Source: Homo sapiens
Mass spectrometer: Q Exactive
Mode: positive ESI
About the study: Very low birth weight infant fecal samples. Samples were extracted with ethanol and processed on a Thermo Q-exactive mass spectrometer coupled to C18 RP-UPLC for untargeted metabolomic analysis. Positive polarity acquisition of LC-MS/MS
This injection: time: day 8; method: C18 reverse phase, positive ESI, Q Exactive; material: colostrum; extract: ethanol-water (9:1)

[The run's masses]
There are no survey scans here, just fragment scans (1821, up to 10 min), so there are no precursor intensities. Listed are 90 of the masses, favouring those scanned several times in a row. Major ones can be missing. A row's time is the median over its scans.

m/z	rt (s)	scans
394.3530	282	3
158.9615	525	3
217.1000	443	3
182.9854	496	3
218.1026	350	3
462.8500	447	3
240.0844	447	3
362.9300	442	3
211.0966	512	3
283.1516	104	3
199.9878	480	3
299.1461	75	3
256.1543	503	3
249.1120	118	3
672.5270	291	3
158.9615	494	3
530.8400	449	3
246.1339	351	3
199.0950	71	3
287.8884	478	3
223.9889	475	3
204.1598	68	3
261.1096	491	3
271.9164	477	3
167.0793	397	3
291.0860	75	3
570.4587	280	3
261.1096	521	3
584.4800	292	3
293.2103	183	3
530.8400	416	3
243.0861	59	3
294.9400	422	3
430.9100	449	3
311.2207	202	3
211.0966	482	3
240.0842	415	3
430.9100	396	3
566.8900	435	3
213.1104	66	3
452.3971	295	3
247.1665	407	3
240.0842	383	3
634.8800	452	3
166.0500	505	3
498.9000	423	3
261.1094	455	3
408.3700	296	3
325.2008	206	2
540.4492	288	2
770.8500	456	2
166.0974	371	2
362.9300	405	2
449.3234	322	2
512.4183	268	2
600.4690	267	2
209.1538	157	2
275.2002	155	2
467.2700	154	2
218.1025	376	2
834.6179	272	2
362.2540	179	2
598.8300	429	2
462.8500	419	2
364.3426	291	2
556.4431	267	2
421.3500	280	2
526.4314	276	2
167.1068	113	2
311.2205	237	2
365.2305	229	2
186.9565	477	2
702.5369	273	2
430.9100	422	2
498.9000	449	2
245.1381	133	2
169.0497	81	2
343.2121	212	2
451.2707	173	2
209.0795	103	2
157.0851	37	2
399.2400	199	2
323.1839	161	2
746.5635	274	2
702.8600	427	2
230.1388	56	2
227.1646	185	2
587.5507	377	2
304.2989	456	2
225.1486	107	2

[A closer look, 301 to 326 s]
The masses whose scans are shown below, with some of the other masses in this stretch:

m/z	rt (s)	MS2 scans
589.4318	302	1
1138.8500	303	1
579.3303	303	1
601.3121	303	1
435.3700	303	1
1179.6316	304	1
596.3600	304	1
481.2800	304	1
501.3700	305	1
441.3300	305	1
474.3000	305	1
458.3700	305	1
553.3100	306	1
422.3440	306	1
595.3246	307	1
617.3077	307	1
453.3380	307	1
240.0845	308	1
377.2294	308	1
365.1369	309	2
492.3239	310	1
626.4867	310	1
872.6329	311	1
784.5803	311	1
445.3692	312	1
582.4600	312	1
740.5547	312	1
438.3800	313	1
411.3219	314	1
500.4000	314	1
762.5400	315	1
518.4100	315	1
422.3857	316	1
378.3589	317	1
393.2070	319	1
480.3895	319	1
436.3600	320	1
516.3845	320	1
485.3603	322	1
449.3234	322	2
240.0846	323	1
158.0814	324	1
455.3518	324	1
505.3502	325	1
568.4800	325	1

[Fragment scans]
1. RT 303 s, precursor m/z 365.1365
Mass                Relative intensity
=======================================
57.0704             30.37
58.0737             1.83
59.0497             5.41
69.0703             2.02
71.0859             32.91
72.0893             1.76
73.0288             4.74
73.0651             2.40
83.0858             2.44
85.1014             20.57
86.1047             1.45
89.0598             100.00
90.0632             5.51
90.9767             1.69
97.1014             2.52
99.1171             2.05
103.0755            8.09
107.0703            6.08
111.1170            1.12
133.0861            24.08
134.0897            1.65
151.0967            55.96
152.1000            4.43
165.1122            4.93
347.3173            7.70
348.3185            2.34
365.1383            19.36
Tentative composition C20H22NaO5+. Estimated probability 0.66.
Peak formulas, by exact mass:
m/z 57.0704 C4H9+
m/z 59.0497 C3H7O+
m/z 71.0859 C5H11+
m/z 73.0288 C3H5O2+
m/z 85.1014 C6H13+
m/z 103.0755 C5H11O2+
m/z 107.0703 C4H11O3+
m/z 151.0967 C6H15O4+
m/z 365.1383 precursor

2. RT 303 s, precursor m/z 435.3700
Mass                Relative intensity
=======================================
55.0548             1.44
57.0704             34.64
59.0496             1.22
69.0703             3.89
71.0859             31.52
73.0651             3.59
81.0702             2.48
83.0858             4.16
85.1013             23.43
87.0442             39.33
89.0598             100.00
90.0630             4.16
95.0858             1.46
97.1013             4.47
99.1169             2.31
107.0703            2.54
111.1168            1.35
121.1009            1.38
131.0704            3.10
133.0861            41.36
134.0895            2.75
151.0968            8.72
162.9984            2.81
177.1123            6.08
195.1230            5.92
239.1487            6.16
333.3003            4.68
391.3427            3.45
Tentatively CCCCCCCCCCCCCCOCCOCCOCCOCCOCCO or a related isomer (C24H50O6, [M+H]+). Estimated probability 0.53.
Peak formulas, by exact mass:
m/z 57.0704 C4H9+
m/z 71.0859 C5H11+
m/z 83.0858 C6H11+
m/z 85.1013 C6H13+
m/z 87.0442 C4H7O2+
m/z 97.1013 C7H13+
m/z 151.0968 C6H15O4+
m/z 195.1230 C8H19O5+
m/z 239.1487 C10H23O6+ (loss of C14H28)
m/z 333.3003 C19H41O4+ (loss of C5H10O2)

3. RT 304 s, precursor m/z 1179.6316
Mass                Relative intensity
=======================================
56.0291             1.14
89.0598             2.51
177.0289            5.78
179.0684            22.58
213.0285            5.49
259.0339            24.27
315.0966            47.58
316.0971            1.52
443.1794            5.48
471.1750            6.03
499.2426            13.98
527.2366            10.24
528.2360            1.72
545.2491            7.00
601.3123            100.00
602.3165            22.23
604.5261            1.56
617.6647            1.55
Tentative composition C56H102NaO20P2+. Another ion of the same compound would help confirm this. Some main peaks are unassigned, so the spectrum may be mixed.

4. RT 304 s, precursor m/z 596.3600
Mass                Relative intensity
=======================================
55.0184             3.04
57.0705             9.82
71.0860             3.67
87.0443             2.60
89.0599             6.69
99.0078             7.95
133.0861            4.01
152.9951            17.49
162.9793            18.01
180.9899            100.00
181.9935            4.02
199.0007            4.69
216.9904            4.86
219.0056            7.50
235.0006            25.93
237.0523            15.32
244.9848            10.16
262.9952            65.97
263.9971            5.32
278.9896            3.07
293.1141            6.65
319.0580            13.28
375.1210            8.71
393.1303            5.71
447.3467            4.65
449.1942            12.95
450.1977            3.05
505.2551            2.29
Likely formula C28H51O10P ([M+NH4]+, ion C28H55NO10P+). Estimated probability 0.79.
Peak formulas, by exact mass:
m/z 57.0705 C4H9+
m/z 89.0599 C4H9O2+
m/z 99.0078 C4H3O3+
m/z 133.0861 C6H13O3+
m/z 152.9951 C3H6O5P+
m/z 162.9793 C4H4O5P+
m/z 180.9899 C4H6O6P+
m/z 199.0007 C4H8O7P+
m/z 216.9904 C7H6O6P+
m/z 219.0056 C7H8O6P+
m/z 235.0006 C7H8O7P+
m/z 237.0523 C8H14O6P+
m/z 244.9848 C8H6O7P+
m/z 262.9952 C8H8O8P+
m/z 293.1141 C12H22O6P+
m/z 319.0580 C12H16O8P+
Structure candidates for C28H51O10P [M+NH4]+, most likely first:
CCCCOC(=O)CC(C(=O)OCCCC)P(=O)(OCCCC)C(CC(=O)OCCCC)C(=O)OCCCC (in silico) 0.16
something else 0.84

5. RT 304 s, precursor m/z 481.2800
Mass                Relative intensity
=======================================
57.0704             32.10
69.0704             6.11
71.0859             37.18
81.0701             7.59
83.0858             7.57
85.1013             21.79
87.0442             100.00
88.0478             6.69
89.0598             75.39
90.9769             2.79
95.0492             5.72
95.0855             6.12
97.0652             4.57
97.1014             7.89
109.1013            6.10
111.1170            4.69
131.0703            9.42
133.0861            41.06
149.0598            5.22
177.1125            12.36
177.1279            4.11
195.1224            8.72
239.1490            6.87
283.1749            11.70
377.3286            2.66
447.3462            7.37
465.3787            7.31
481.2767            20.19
Likely formula C24H42O8 ([M+Na]+, ion C24H42NaO8+). Another ion of the same compound would help confirm this. Estimated probability 0.82.
Peak formulas, by exact mass:
m/z 57.0704 C4H9+
m/z 69.0704 C5H9+
m/z 71.0859 C5H11+
m/z 81.0701 C6H9+
m/z 83.0858 C6H11+
m/z 85.1013 C6H13+
m/z 87.0442 C4H7O2+
m/z 89.0598 C4H9O2+
m/z 95.0492 C6H7O+
m/z 95.0855 C7H11+
m/z 97.0652 C6H9O+
m/z 97.1014 C7H13+
m/z 109.1013 C8H13+
m/z 111.1170 C8H15+
m/z 131.0703 C6H11O3+
m/z 133.0861 C6H13O3+
m/z 149.0598 C9H9O2+
m/z 177.1125 C8H17O4+
m/z 177.1279 C12H17O+
m/z 195.1224 C8H19O5+
m/z 239.1490 C10H23O6+
m/z 283.1749 C12H27O7+ (loss of C12H15NaO)
m/z 481.2767 precursor

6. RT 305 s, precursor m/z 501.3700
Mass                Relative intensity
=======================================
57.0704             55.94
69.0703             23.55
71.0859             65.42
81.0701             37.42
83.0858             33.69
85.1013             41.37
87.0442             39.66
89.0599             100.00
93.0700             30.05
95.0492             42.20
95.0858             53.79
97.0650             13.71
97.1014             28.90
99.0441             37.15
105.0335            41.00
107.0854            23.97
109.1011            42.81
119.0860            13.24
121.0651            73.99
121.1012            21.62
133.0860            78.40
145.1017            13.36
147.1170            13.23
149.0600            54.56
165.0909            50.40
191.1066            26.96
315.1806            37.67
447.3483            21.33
Fragments with one fitting formula: 147.1170 C11H15+, 145.1017 C11H13+, 133.0860 C6H13O3+, 121.1012 C9H13+, 121.0651 C8H9O+, 119.0860 C9H11+, 109.1011 C8H13+, 107.0854 C8H11+, 99.0441 C5H7O2+, 97.1014 C7H13+, 97.0650 C6H9O+, 95.0858 C7H11+, 95.0492 C6H7O+, 93.0700 C7H9+, 89.0599 C4H9O2+, 87.0442 C4H7O2+, 85.1013 C6H13+, 83.0858 C6H11+, 81.0701 C6H9+, 71.0859 C5H11+, 69.0703 C5H9+, 57.0704 C4H9+. Commonly read as 133.0860 (polyethylene glycol unit), 89.0599 (polyethylene glycol unit), though other structures fit.

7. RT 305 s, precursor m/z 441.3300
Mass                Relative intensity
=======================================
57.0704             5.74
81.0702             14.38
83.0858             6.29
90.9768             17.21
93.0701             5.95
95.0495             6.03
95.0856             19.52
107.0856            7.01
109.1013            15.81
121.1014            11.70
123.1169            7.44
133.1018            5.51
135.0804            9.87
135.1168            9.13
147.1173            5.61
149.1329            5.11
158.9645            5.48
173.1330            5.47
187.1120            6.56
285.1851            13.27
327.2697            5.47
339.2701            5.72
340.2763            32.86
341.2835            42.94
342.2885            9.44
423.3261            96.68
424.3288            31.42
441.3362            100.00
Fragments with one fitting formula: 173.1330 C13H17+, 149.1329 C11H17+, 147.1173 C11H15+, 135.1168 C10H15+, 135.0804 C9H11O+, 133.1018 C10H13+, 123.1169 C9H15+, 121.1014 C9H13+, 109.1013 C8H13+, 107.0856 C8H11+, 95.0856 C7H11+, 95.0495 C6H7O+, 93.0701 C7H9+, 83.0858 C6H11+, 81.0702 C6H9+, 57.0704 C4H9+.

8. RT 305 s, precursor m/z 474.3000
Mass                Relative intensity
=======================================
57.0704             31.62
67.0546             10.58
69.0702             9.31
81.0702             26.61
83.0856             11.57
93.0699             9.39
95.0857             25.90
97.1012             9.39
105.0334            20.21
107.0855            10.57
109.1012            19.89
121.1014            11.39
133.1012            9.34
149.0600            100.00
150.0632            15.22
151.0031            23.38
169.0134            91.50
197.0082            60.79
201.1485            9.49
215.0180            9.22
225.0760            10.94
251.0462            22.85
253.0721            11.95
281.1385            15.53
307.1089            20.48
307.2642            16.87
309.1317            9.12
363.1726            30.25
Fragments with one fitting formula: 133.1012 C10H13+, 121.1014 C9H13+, 109.1012 C8H13+, 107.0855 C8H11+, 97.1012 C7H13+, 95.0857 C7H11+, 93.0699 C7H9+, 83.0856 C6H11+, 81.0702 C6H9+, 69.0702 C5H9+, 67.0546 C5H7+, 57.0704 C4H9+.

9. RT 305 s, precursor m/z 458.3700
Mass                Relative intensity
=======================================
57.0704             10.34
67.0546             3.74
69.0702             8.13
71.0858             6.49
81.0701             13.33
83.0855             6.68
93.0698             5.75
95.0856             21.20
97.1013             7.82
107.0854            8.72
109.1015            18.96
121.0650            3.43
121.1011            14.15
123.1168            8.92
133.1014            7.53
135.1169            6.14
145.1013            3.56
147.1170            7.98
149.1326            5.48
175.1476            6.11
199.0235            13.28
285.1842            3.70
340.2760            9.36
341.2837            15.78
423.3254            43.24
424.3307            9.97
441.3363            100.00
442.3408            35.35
Fragments with one fitting formula: 149.1326 C11H17+, 147.1170 C11H15+, 135.1169 C10H15+, 133.1014 C10H13+, 123.1168 C9H15+, 121.1011 C9H13+, 109.1015 C8H13+, 107.0854 C8H11+, 97.1013 C7H13+, 95.0856 C7H11+, 93.0698 C7H9+, 83.0855 C6H11+, 81.0701 C6H9+, 71.0858 C5H11+, 69.0702 C5H9+, 57.0704 C4H9+.

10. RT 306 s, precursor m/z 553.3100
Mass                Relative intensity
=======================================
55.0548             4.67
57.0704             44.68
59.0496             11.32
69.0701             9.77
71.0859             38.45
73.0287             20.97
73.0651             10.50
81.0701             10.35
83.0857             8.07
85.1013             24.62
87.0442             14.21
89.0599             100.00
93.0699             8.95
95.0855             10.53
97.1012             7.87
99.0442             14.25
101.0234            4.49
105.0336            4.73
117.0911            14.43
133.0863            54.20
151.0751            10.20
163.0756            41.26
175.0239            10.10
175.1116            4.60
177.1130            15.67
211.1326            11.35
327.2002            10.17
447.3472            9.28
Tentative composition C24H51NaO10P+. Another ion of the same compound would help confirm this. Estimated probability 0.50.
Peak formulas, by exact mass:
m/z 55.0548 C4H7+
m/z 57.0704 C4H9+
m/z 59.0496 C3H7O+
m/z 69.0701 C5H9+
m/z 71.0859 C5H11+
m/z 73.0287 C3H5O2+
m/z 73.0651 C4H9O+
m/z 81.0701 C6H9+
m/z 83.0857 C6H11+
m/z 85.1013 C6H13+
m/z 87.0442 C4H7O2+
m/z 89.0599 C4H9O2+
m/z 93.0699 C7H9+
m/z 95.0855 C7H11+
m/z 97.1012 C7H13+
m/z 99.0442 C5H7O2+
m/z 101.0234 C4H5O3+
m/z 105.0336 C7H5O+
m/z 117.0911 C6H13O2+
m/z 133.0863 C6H13O3+
m/z 151.0751 C9H11O2+
m/z 163.0756 C10H11O2+
m/z 175.0239 C6H7O6+
m/z 175.1116 C12H15O+
m/z 177.1130 C8H17O4+
m/z 211.1326 C12H19O3+

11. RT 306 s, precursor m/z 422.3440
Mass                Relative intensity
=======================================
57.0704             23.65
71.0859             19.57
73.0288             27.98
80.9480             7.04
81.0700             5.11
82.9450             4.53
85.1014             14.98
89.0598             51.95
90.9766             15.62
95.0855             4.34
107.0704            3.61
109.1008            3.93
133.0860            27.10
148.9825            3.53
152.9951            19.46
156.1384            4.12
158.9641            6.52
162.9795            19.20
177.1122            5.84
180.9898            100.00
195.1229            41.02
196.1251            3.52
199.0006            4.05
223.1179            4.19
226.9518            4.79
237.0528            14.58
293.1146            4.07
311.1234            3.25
Fragments with one fitting formula: 133.0860 C6H13O3+, 89.0598 C4H9O2+, 85.1014 C6H13+, 81.0700 C6H9+, 73.0288 C3H5O2+, 71.0859 C5H11+, 57.0704 C4H9+. Commonly read as 133.0860 (polyethylene glycol unit), 89.0598 (polyethylene glycol unit), though other structures fit.

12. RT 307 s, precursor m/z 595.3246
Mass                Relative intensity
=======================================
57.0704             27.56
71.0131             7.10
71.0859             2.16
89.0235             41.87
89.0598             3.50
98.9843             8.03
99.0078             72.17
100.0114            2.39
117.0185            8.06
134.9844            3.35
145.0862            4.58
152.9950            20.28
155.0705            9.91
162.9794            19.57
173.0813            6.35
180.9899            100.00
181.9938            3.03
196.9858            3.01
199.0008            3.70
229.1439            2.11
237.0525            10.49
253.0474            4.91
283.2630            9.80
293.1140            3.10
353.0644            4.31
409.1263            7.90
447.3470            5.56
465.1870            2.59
Tentative composition C28H52O11P+. Estimated probability 0.65.
Peak formulas, by exact mass:
m/z 57.0704 C4H9+
m/z 71.0131 C3H3O2+
m/z 89.0235 C3H5O3+
m/z 98.9843 H4O4P+
m/z 99.0078 C4H3O3+
m/z 117.0185 C4H5O4+
m/z 145.0862 C7H13O3+
m/z 152.9950 C3H6O5P+
m/z 155.0705 C8H11O3+
m/z 162.9794 C4H4O5P+
m/z 173.0813 C8H13O4+
m/z 180.9899 C4H6O6P+
m/z 237.0525 C8H14O6P+
m/z 253.0474 C8H14O7P+
m/z 283.2630 C18H35O2+
m/z 353.0644 C12H18O10P+
m/z 409.1263 C16H26O10P+ (loss of C12H26O)

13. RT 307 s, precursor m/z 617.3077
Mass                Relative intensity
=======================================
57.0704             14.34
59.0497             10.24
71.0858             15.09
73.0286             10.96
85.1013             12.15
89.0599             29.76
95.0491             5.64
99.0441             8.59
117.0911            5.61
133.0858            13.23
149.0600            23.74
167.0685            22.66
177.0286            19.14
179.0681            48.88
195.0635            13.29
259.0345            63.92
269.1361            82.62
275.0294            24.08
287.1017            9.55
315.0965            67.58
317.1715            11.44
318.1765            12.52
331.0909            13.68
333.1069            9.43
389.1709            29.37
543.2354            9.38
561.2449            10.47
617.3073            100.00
Neutral losses: C4H8 to 561.2449. Fragments with one fitting formula: 117.0911 C6H13O2+, 99.0441 C5H7O2+, 95.0491 C6H7O+, 89.0599 C4H9O2+, 85.1013 C6H13+, 73.0286 C3H5O2+, 71.0858 C5H11+, 59.0497 C3H7O+, 57.0704 C4H9+. Commonly read as 89.0599 (polyethylene glycol unit), though other structures fit.

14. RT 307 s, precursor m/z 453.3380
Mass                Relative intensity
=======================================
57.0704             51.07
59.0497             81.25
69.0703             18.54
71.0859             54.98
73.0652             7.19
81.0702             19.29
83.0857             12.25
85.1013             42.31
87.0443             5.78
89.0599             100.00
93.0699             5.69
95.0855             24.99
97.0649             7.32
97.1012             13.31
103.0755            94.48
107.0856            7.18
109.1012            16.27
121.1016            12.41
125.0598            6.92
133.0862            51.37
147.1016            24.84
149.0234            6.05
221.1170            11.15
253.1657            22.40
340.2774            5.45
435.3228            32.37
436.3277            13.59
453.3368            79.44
Tentative composition C30H45O3+. A better scan would help confirm this. Estimated probability 0.84.
Peak formulas, by exact mass:
m/z 57.0704 C4H9+
m/z 59.0497 C3H7O+
m/z 69.0703 C5H9+
m/z 71.0859 C5H11+
m/z 73.0652 C4H9O+
m/z 81.0702 C6H9+
m/z 83.0857 C6H11+
m/z 85.1013 C6H13+
m/z 87.0443 C4H7O2+
m/z 93.0699 C7H9+
m/z 95.0855 C7H11+
m/z 97.0649 C6H9O+
m/z 97.1012 C7H13+
m/z 103.0755 C5H11O2+
m/z 107.0856 C8H11+
m/z 109.1012 C8H13+
m/z 121.1016 C9H13+
m/z 125.0598 C7H9O2+
m/z 147.1016 C7H15O3+
m/z 149.0234 C8H5O3+
m/z 221.1170 C13H17O3+
m/z 453.3368 precursor

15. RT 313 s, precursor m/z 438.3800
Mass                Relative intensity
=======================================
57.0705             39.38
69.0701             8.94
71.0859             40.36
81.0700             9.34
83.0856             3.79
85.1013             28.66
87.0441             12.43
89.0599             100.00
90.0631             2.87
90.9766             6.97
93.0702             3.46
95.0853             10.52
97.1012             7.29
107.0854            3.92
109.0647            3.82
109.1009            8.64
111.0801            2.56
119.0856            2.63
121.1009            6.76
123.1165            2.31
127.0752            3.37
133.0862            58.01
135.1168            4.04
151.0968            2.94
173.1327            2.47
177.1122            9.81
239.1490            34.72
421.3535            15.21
Likely formula C23H48O6 ([M+NH4]+, ion C23H52NO6+). Estimated probability 0.96.
Peak formulas, by exact mass:
m/z 57.0705 C4H9+
m/z 69.0701 C5H9+
m/z 71.0859 C5H11+
m/z 81.0700 C6H9+
m/z 85.1013 C6H13+
m/z 87.0441 C4H7O2+
m/z 95.0853 C7H11+
m/z 97.1012 C7H13+
m/z 109.1009 C8H13+
m/z 121.1009 C9H13+
m/z 135.1168 C10H15+
m/z 239.1490 C10H23O6+ (loss of C13H29N)
m/z 421.3535 C23H49O6+ (loss of NH3)

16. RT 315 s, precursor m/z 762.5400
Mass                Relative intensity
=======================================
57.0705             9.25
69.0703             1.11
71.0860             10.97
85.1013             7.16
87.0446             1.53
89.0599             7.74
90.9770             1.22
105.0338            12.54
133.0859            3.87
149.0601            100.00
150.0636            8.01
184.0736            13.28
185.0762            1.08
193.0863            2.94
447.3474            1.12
Fragments with one fitting formula: 89.0599 C4H9O2+, 85.1013 C6H13+, 71.0860 C5H11+, 57.0705 C4H9+.

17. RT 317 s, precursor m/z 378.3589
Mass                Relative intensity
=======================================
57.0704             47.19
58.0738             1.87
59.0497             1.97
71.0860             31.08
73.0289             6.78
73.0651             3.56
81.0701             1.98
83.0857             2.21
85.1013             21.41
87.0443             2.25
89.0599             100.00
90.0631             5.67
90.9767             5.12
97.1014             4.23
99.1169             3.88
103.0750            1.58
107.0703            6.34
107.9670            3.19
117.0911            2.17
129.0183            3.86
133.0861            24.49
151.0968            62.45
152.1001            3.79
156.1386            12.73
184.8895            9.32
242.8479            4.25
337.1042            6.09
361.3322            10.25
Likely formula C21H44O4 ([M+NH4]+, ion C21H48NO4+). Estimated probability 0.97.
Peak formulas, by exact mass:
m/z 57.0704 C4H9+
m/z 71.0860 C5H11+
m/z 73.0289 C3H5O2+
m/z 85.1013 C6H13+
m/z 97.1014 C7H13+
m/z 107.0703 C4H11O3+
m/z 151.0968 C6H15O4+
m/z 156.1386 C9H18NO+
m/z 361.3322 C21H45O4+ (loss of NH3)

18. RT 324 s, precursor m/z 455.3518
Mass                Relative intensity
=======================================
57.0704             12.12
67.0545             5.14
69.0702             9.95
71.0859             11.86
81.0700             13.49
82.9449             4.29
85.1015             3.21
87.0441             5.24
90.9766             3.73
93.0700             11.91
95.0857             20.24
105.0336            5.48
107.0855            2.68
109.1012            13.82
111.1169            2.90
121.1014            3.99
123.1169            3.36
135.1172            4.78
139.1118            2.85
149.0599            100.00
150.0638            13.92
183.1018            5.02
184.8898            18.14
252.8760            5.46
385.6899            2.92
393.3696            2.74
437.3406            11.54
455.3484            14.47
Composition C30H47O3+; not identified further. Estimated probability 1.00.
Peak formulas, by exact mass:
m/z 57.0704 C4H9+
m/z 67.0545 C5H7+
m/z 69.0702 C5H9+
m/z 71.0859 C5H11+
m/z 81.0700 C6H9+
m/z 87.0441 C4H7O2+
m/z 93.0700 C7H9+
m/z 95.0857 C7H11+
m/z 105.0336 C7H5O+
m/z 109.1012 C8H13+
m/z 135.1172 C10H15+
m/z 149.0599 C9H9O2+
m/z 183.1018 C10H15O3+
m/z 437.3406 C30H45O2+ (loss of H2O)
m/z 455.3484 precursor

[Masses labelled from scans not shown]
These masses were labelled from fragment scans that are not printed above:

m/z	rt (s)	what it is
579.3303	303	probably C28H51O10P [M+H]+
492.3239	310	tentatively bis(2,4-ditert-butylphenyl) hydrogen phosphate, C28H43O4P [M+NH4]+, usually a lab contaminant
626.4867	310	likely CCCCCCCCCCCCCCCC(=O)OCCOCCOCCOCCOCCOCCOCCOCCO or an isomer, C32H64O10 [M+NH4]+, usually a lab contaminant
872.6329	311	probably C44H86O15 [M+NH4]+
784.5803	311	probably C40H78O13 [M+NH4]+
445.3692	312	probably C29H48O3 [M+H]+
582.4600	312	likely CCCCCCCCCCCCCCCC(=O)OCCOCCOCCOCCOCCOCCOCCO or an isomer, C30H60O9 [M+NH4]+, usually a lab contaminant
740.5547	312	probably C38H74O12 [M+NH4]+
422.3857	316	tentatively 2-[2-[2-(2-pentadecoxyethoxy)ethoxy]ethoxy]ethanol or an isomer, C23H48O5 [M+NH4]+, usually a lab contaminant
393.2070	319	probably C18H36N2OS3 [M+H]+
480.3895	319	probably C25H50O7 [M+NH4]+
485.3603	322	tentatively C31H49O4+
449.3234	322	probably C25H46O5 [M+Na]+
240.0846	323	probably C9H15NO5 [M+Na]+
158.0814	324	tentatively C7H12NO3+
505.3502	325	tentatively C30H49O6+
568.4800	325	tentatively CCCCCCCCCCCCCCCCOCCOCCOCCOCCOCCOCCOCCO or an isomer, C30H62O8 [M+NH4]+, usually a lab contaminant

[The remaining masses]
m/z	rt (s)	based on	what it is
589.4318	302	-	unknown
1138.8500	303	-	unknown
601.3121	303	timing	probably [M+Na]+ of the molecule that gives 579.3303 (C28H51O10P)
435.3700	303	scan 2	tentatively CCCCCCCCCCCCCCOCCOCCOCCOCCOCCO or an isomer, C24H50O6 [M+H]+, usually a lab contaminant
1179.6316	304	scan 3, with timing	probably [2M+Na]+ of the molecule that gives 579.3303 (C28H51O10P)
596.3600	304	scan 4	probably C28H51O10P [M+NH4]+
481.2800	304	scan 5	probably C24H42O8 [M+Na]+
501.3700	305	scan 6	unknown
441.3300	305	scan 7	unknown
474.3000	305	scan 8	unknown
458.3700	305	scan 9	unknown
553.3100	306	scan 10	tentatively C24H51NaO10P+
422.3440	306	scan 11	unknown
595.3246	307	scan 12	tentatively C28H52O11P+
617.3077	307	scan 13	unknown
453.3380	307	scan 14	tentatively C30H45O3+
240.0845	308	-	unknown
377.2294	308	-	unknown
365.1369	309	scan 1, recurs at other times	tentatively C20H22NaO5+ (perhaps background, or a peak's tail)
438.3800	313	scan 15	probably C23H48O6 [M+NH4]+
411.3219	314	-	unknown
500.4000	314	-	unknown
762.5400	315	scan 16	unknown
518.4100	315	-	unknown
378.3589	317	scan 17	probably C21H44O4 [M+NH4]+
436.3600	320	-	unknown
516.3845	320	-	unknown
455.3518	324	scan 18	C30H47O3+

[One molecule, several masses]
- At 303 s, 3 masses probably come from one molecule, C28H51O10P: 579.3303 [M+H]+, 601.3121 [M+Na]+ and 1179.6316 [2M+Na]+.